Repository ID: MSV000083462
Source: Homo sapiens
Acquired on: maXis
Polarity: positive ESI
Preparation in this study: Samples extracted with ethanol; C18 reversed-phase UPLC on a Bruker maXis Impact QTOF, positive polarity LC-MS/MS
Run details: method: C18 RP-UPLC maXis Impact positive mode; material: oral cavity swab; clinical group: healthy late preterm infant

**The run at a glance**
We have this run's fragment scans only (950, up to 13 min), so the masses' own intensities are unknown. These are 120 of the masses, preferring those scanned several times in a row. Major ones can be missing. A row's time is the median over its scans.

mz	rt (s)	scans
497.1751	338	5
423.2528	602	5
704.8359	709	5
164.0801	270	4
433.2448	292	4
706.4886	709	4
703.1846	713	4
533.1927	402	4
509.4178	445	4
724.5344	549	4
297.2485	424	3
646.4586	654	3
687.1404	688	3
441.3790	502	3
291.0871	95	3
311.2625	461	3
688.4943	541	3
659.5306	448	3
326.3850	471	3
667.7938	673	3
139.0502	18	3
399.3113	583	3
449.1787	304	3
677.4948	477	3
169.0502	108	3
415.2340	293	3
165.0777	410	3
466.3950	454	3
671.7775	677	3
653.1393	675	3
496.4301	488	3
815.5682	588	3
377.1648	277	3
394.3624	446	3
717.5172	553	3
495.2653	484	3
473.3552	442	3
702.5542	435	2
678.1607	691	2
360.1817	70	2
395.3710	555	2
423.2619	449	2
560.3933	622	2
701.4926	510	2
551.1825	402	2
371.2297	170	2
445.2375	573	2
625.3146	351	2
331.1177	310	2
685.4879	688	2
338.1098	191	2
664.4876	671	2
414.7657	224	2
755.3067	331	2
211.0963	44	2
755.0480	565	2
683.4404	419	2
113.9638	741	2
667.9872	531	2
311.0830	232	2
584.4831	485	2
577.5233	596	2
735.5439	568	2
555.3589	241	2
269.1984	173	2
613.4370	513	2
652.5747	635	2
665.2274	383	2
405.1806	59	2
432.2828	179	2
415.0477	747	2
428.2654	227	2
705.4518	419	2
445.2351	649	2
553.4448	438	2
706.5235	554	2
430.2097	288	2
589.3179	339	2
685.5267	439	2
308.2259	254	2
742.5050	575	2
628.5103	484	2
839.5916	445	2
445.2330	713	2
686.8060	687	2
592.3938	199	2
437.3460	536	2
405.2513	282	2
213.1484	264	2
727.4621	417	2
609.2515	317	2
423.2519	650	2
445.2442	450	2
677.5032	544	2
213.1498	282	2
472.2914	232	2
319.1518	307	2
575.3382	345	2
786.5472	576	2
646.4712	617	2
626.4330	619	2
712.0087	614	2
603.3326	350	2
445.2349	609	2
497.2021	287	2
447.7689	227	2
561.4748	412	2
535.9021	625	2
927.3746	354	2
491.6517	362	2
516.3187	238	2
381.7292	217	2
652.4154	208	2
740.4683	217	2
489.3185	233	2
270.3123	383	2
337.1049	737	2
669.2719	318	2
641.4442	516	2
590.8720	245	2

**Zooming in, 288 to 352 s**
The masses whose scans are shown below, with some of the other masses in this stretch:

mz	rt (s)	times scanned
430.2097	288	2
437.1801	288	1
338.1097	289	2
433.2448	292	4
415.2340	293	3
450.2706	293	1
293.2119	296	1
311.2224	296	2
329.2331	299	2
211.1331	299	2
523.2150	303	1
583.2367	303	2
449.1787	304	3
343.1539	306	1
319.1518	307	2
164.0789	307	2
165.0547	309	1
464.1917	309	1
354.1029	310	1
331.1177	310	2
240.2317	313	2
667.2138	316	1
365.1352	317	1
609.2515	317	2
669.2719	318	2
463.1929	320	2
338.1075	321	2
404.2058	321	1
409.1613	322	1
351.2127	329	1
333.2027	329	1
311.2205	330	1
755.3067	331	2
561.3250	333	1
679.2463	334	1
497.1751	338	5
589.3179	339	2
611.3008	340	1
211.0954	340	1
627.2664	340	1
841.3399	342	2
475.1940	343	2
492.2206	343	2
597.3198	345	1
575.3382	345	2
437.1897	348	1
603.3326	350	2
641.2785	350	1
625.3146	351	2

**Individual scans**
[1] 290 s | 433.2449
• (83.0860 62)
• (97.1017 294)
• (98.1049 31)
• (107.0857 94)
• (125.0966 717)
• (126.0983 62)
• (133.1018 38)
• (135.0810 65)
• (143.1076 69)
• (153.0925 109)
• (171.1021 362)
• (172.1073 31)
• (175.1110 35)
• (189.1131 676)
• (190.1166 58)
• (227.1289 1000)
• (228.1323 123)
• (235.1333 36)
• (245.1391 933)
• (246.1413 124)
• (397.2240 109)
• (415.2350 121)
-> Tentative composition C21H37O9+.
Peak formulas, by exact mass: m/z 415.2350 C21H35O8+ (loss of H2O) | m/z 397.2240 C21H33O7+ (loss of 2 H2O) | m/z 245.1391 C12H21O5+ (loss of C9H16O4) | m/z 227.1289 C12H19O4+ | m/z 189.1131 C9H17O4+ | m/z 171.1021 C9H15O3+ | m/z 153.0925 C9H13O2+ | m/z 143.1076 C8H15O2+ | m/z 135.0810 C9H11O+ | m/z 125.0966 C8H13O+ | m/z 107.0857 C8H11+ | m/z 97.1017 C7H13+ | m/z 83.0860 C6H11+

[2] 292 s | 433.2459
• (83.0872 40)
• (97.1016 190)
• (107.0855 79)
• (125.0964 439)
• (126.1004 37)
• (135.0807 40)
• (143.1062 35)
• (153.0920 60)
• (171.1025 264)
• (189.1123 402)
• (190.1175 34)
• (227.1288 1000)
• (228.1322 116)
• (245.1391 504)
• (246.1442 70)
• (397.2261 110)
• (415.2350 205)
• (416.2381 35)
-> Tentative composition C21H37O9+.
Peak formulas, by exact mass: m/z 415.2350 C21H35O8+ (loss of H2O) | m/z 397.2261 C21H33O7+ (loss of 2 H2O) | m/z 245.1391 C12H21O5+ (loss of C9H16O4) | m/z 227.1288 C12H19O4+ | m/z 189.1123 C9H17O4+ | m/z 171.1025 C9H15O3+ | m/z 153.0920 C9H13O2+ | m/z 135.0807 C9H11O+ | m/z 125.0964 C8H13O+ | m/z 107.0855 C8H11+ | m/z 97.1016 C7H13+

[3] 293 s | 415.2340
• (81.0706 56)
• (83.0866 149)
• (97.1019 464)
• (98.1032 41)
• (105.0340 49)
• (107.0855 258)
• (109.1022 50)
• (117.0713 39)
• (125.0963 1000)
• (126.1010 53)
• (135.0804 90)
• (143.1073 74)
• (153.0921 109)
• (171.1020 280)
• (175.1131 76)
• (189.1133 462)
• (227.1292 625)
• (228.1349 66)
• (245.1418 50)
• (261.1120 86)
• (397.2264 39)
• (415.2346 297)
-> Ion formula C21H35O8+; adduct and structure open.
Peak formulas, by exact mass: m/z 415.2346 precursor | m/z 227.1292 C12H19O4+ (loss of C9H16O4) | m/z 189.1133 C9H17O4+ | m/z 175.1131 C12H15O+ | m/z 171.1020 C9H15O3+ | m/z 153.0921 C9H13O2+ | m/z 143.1073 C8H15O2+ | m/z 135.0804 C9H11O+ | m/z 125.0963 C8H13O+ | m/z 109.1022 C8H13+ | m/z 107.0855 C8H11+ | m/z 105.0340 C7H5O+ | m/z 97.1019 C7H13+ | m/z 83.0866 C6H11+ | m/z 81.0706 C6H9+

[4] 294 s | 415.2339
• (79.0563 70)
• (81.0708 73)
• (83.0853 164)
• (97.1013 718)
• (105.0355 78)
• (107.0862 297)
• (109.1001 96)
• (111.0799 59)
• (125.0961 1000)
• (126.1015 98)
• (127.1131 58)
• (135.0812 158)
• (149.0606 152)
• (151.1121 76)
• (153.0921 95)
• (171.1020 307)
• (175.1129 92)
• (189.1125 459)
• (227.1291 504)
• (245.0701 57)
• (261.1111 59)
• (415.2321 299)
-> Ion formula C21H35O8+; adduct and structure open.
Peak formulas, by exact mass: m/z 415.2321 precursor | m/z 227.1291 C12H19O4+ (loss of C9H16O4) | m/z 189.1125 C9H17O4+ | m/z 175.1129 C12H15O+ | m/z 171.1020 C9H15O3+ | m/z 153.0921 C9H13O2+ | m/z 151.1121 C10H15O+ | m/z 149.0606 C9H9O2+ | m/z 135.0812 C9H11O+ | m/z 127.1131 C8H15O+ | m/z 125.0961 C8H13O+ | m/z 107.0862 C8H11+ | m/z 97.1013 C7H13+ | m/z 83.0853 C6H11+ | m/z 81.0708 C6H9+

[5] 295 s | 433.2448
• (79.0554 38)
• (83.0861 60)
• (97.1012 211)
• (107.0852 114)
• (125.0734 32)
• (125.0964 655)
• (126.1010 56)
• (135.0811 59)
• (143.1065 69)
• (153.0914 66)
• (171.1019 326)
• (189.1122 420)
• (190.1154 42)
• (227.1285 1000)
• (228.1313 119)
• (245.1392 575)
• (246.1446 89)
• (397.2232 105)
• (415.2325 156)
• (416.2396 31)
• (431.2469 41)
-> Tentative composition C21H37O9+.
Peak formulas, by exact mass: m/z 415.2325 C21H35O8+ (loss of H2O) | m/z 397.2232 C21H33O7+ (loss of 2 H2O) | m/z 245.1392 C12H21O5+ (loss of C9H16O4) | m/z 227.1285 C12H19O4+ | m/z 189.1122 C9H17O4+ | m/z 171.1019 C9H15O3+ | m/z 153.0914 C9H13O2+ | m/z 143.1065 C8H15O2+ | m/z 135.0811 C9H11O+ | m/z 125.0964 C8H13O+ | m/z 107.0852 C8H11+ | m/z 97.1012 C7H13+ | m/z 83.0861 C6H11+

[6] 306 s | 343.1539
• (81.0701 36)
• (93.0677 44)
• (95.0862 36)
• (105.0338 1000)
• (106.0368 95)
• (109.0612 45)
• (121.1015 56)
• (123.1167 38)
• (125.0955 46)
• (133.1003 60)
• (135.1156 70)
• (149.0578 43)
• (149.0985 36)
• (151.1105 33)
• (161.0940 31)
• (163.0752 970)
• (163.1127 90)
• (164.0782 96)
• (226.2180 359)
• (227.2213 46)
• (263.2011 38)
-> [M+H]+ of C20H22O5; a weak lead is Di(propylene glycol) dibenzoate, CC(COCC(C)OC(=O)c1ccccc1)OC(=O)c1ccccc1 or something close to it.
Peak formulas, by exact mass: m/z 163.1127 C11H15O+ (loss of C9H8O4) | m/z 163.0752 C10H11O2+ (loss of C10H12O3) | m/z 121.1015 C9H13+ | m/z 105.0338 C7H5O+
Ranked candidates for C20H22O5 [M+H]+: 0.14 Di(propylene glycol) dibenzoate, CC(COCC(C)OC(=O)c1ccccc1)OC(=O)c1ccccc1 | 0.86 none of these

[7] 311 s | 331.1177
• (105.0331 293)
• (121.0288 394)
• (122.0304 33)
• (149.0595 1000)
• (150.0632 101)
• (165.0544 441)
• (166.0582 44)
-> C18H19O6+; most likely C18H18O6 as [M+H]+. No structure assigned.
Peak formulas, by exact mass: m/z 165.0544 C9H9O3+ (loss of C9H10O3) | m/z 149.0595 C9H9O2+ (loss of C9H10O4) | m/z 121.0288 C7H5O2+ | m/z 105.0331 C7H5O+
Ranked candidates for C18H18O6 [M+H]+: 0.15 O=C(OCCOCCOC(=O)c1ccc(O)cc1)c1ccccc1 (in silico) | 0.03 O=C(OCCOCCOC(=O)c1ccccc1O)c1ccccc1 (in silico) | 0.82 none of these

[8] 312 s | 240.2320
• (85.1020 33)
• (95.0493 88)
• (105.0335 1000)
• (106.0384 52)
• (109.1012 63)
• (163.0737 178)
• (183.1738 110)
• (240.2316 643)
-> Tentative composition C15H30NO+. This scan alone may not settle the call.

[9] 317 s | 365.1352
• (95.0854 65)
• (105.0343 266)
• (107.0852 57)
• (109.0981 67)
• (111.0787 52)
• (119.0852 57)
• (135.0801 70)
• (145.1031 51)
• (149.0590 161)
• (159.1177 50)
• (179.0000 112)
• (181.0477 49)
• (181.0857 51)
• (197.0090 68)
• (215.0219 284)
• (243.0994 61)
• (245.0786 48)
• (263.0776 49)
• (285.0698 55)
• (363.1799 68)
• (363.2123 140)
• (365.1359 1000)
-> Tentative composition C20H22NaO5+. This scan alone may not settle the call.
Peak formulas, by exact mass: m/z 365.1359 precursor | m/z 245.0786 C12H14NaO4+ (loss of C8H8O) | m/z 243.0994 C13H16NaO3+ (loss of C7H6O2) | m/z 181.0477 C7H10NaO4+ (loss of C13H12O) | m/z 159.1177 C12H15+ | m/z 149.0590 C7H10NaO2+ | m/z 135.0801 C9H11O+ | m/z 119.0852 C9H11+ | m/z 111.0787 C5H12NaO+ | m/z 107.0852 C8H11+ | m/z 105.0343 C7H5O+ | m/z 95.0854 C7H11+

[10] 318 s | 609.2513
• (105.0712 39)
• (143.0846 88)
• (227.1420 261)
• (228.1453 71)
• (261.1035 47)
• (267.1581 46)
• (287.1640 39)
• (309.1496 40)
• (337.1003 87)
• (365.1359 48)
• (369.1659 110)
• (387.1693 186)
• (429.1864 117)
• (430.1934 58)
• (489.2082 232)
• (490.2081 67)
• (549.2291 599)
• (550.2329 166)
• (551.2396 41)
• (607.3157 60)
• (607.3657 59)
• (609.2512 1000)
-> Tentative composition C28H42NaO13+. This scan alone may not settle the call.

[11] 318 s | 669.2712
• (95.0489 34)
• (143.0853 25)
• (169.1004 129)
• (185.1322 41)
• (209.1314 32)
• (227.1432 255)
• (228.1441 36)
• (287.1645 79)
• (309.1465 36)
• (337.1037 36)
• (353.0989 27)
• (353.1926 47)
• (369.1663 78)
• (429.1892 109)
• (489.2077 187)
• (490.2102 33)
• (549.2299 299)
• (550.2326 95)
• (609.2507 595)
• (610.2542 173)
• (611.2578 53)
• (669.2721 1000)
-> Tentative composition C30H46NaO15+. This scan alone may not settle the call.

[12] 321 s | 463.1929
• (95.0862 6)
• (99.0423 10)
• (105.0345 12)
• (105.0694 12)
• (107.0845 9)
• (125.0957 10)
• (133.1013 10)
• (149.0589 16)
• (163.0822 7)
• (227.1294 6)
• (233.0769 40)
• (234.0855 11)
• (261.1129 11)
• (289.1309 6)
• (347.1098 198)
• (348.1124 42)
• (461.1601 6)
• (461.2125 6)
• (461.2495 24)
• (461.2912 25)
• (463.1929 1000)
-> C22H32NaO9+; most likely C22H32O9 as [M+Na]+. No structure assigned.
Peak formulas, by exact mass: m/z 463.1929 precursor | m/z 347.1098 C16H20NaO7+ (loss of C6H12O2) | m/z 149.0589 C7H10NaO2+ | m/z 133.1013 C10H13+ | m/z 125.0957 C8H13O+ | m/z 105.0694 C8H9+ | m/z 105.0345 C7H5O+ | m/z 99.0423 C3H8NaO2+

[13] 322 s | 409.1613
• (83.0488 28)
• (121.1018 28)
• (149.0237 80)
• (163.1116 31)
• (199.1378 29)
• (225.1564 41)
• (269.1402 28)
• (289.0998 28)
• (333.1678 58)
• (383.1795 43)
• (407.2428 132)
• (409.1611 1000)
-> Tentative composition C22H26NaO6+. This scan alone may not settle the call.

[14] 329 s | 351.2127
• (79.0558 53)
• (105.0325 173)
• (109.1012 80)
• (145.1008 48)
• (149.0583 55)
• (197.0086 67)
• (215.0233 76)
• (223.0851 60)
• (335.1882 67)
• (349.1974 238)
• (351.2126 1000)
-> Small ions: 109.1012 C8H13+, 79.0558 C6H7+. Formula: undetermined. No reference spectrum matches.

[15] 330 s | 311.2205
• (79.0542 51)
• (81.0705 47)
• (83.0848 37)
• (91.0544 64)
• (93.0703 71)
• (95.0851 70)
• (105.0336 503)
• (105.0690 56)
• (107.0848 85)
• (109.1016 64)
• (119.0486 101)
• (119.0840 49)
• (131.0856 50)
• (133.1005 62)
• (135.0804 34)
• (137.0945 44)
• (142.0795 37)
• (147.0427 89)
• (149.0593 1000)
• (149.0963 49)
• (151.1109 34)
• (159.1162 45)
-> Small ions: 109.1016 C8H13+, 93.0703 C7H9+, 91.0544 C7H7+, 79.0542 C6H7+. Formula: undetermined. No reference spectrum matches.

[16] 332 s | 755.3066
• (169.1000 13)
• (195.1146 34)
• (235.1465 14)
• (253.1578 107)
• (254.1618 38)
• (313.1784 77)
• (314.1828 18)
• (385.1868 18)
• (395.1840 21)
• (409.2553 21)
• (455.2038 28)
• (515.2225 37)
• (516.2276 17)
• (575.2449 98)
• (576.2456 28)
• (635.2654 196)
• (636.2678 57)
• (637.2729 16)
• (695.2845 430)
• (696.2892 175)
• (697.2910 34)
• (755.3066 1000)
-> Losses from the precursor: C2H4O2 to 695.2845, C6H12O6 to 575.2449. Formula: undetermined. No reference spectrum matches.

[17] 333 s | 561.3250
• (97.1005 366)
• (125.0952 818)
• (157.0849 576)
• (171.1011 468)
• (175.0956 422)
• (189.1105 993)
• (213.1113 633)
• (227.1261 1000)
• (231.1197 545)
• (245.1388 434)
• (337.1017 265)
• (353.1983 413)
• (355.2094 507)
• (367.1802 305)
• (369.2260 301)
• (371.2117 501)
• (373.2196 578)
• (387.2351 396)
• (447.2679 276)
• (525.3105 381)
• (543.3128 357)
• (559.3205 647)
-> Losses from the precursor: H2O to 543.3128. Formula: undetermined. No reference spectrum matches.

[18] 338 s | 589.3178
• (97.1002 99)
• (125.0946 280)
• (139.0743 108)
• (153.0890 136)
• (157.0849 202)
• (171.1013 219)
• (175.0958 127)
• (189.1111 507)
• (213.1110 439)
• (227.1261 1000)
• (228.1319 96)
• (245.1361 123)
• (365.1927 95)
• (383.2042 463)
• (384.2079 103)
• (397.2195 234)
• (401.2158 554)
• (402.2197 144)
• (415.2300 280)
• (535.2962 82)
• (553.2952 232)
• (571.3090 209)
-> Losses from the precursor: H2O to 571.3090, 2 H2O to 553.2952. Formula: undetermined. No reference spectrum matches.

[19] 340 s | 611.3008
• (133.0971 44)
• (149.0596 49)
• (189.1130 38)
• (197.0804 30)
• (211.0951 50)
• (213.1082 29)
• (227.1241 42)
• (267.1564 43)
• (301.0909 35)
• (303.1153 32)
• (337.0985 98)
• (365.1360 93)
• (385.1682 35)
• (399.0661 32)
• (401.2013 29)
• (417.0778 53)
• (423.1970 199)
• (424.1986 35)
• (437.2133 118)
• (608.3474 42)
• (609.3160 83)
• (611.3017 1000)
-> Small ions: 133.0971 C5H13N2O2+. Formula: undetermined. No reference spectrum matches.

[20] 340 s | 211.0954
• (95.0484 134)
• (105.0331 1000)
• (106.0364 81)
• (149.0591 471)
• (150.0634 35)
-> Tentative composition C9H16NaO4+. The call may need more than this one scan.
Peak formulas, by exact mass: m/z 149.0591 C7H10NaO2+ (loss of C2H6O2) | m/z 105.0331 C7H5O+

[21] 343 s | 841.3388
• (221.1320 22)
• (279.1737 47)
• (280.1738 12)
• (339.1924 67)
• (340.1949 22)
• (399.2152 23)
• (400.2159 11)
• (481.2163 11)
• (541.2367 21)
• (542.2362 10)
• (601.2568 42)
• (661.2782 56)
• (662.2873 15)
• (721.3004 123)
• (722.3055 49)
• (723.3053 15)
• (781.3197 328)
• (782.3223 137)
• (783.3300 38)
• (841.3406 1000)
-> Losses from the precursor: C2H4O2 to 781.3197, C6H12O6 to 661.2782. Formula: undetermined. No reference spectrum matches.

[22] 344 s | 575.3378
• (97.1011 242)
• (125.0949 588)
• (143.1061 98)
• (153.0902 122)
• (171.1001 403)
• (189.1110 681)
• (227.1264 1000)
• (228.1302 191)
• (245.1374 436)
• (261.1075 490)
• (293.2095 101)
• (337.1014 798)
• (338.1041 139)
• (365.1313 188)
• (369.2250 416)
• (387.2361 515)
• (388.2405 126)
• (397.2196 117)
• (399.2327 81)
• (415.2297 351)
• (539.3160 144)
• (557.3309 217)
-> Losses from the precursor: 2 H2O to 539.3160. Small ions: 97.1011 C7H13+. Formula: undetermined. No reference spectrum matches.

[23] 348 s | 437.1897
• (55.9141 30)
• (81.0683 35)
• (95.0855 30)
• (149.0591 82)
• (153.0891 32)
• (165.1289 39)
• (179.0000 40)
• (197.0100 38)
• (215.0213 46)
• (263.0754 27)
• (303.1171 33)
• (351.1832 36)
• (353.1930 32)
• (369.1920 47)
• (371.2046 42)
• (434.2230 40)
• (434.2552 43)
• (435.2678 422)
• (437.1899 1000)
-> Small ions: 165.1289 C11H17O+, 95.0855 C7H11+. Formula: undetermined. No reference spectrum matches.

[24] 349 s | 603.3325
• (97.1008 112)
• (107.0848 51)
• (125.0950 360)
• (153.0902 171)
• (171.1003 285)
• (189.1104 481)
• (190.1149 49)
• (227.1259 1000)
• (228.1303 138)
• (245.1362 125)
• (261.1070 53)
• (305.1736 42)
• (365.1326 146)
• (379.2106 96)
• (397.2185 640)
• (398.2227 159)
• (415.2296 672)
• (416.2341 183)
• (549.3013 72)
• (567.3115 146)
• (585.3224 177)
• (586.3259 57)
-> Losses from the precursor: H2O to 585.3224, 2 H2O to 567.3115. Small ions: 97.1008 C7H13+. Formula: undetermined. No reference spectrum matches.

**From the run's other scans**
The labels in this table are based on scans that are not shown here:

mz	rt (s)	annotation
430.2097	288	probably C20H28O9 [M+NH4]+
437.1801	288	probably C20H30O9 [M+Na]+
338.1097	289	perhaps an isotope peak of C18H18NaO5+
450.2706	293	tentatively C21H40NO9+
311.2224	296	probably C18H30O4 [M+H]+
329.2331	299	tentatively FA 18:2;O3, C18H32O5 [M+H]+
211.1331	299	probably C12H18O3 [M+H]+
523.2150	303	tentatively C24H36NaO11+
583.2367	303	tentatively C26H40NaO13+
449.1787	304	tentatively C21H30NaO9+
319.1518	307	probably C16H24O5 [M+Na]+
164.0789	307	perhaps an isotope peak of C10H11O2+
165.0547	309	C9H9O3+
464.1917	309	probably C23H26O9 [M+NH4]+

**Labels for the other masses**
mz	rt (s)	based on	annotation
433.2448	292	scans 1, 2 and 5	tentatively C21H37O9+
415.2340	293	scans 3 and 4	C21H35O8+
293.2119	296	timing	probably [M+H-2H2O]+ of the molecule that gives 329.2331 (tentatively FA 18:2;O3)
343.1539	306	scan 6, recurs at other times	tentatively Di(propylene glycol) dibenzoate or an isomer, C20H22O5 [M+H]+, usually a lab contaminant (perhaps background, or a peak's tail)
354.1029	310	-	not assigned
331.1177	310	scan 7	probably C18H18O6 [M+H]+
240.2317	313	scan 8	tentatively C15H30NO+
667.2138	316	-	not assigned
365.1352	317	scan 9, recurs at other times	tentatively C20H22NaO5+ (perhaps background, or a peak's tail)
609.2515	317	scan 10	tentatively C28H42NaO13+
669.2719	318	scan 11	tentatively C30H46NaO15+
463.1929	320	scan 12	probably C22H32O9 [M+Na]+
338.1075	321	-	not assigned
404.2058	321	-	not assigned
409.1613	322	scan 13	tentatively C22H26NaO6+
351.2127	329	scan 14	not assigned
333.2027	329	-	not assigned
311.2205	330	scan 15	not assigned
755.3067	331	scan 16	not assigned
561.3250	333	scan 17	not assigned
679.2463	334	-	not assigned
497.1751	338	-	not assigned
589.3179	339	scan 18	not assigned
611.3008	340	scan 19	not assigned
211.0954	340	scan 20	tentatively C9H16NaO4+
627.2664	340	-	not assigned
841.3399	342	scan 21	not assigned
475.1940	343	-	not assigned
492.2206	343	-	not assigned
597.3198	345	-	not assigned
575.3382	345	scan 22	not assigned
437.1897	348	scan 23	not assigned
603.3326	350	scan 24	not assigned
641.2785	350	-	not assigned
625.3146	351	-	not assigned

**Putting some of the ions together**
- At 299 s, 2 masses probably come from one molecule, tentatively FA 18:2;O3 (C18H32O5): 329.2331 [M+H]+ and 293.2119 [M+H-2H2O]+.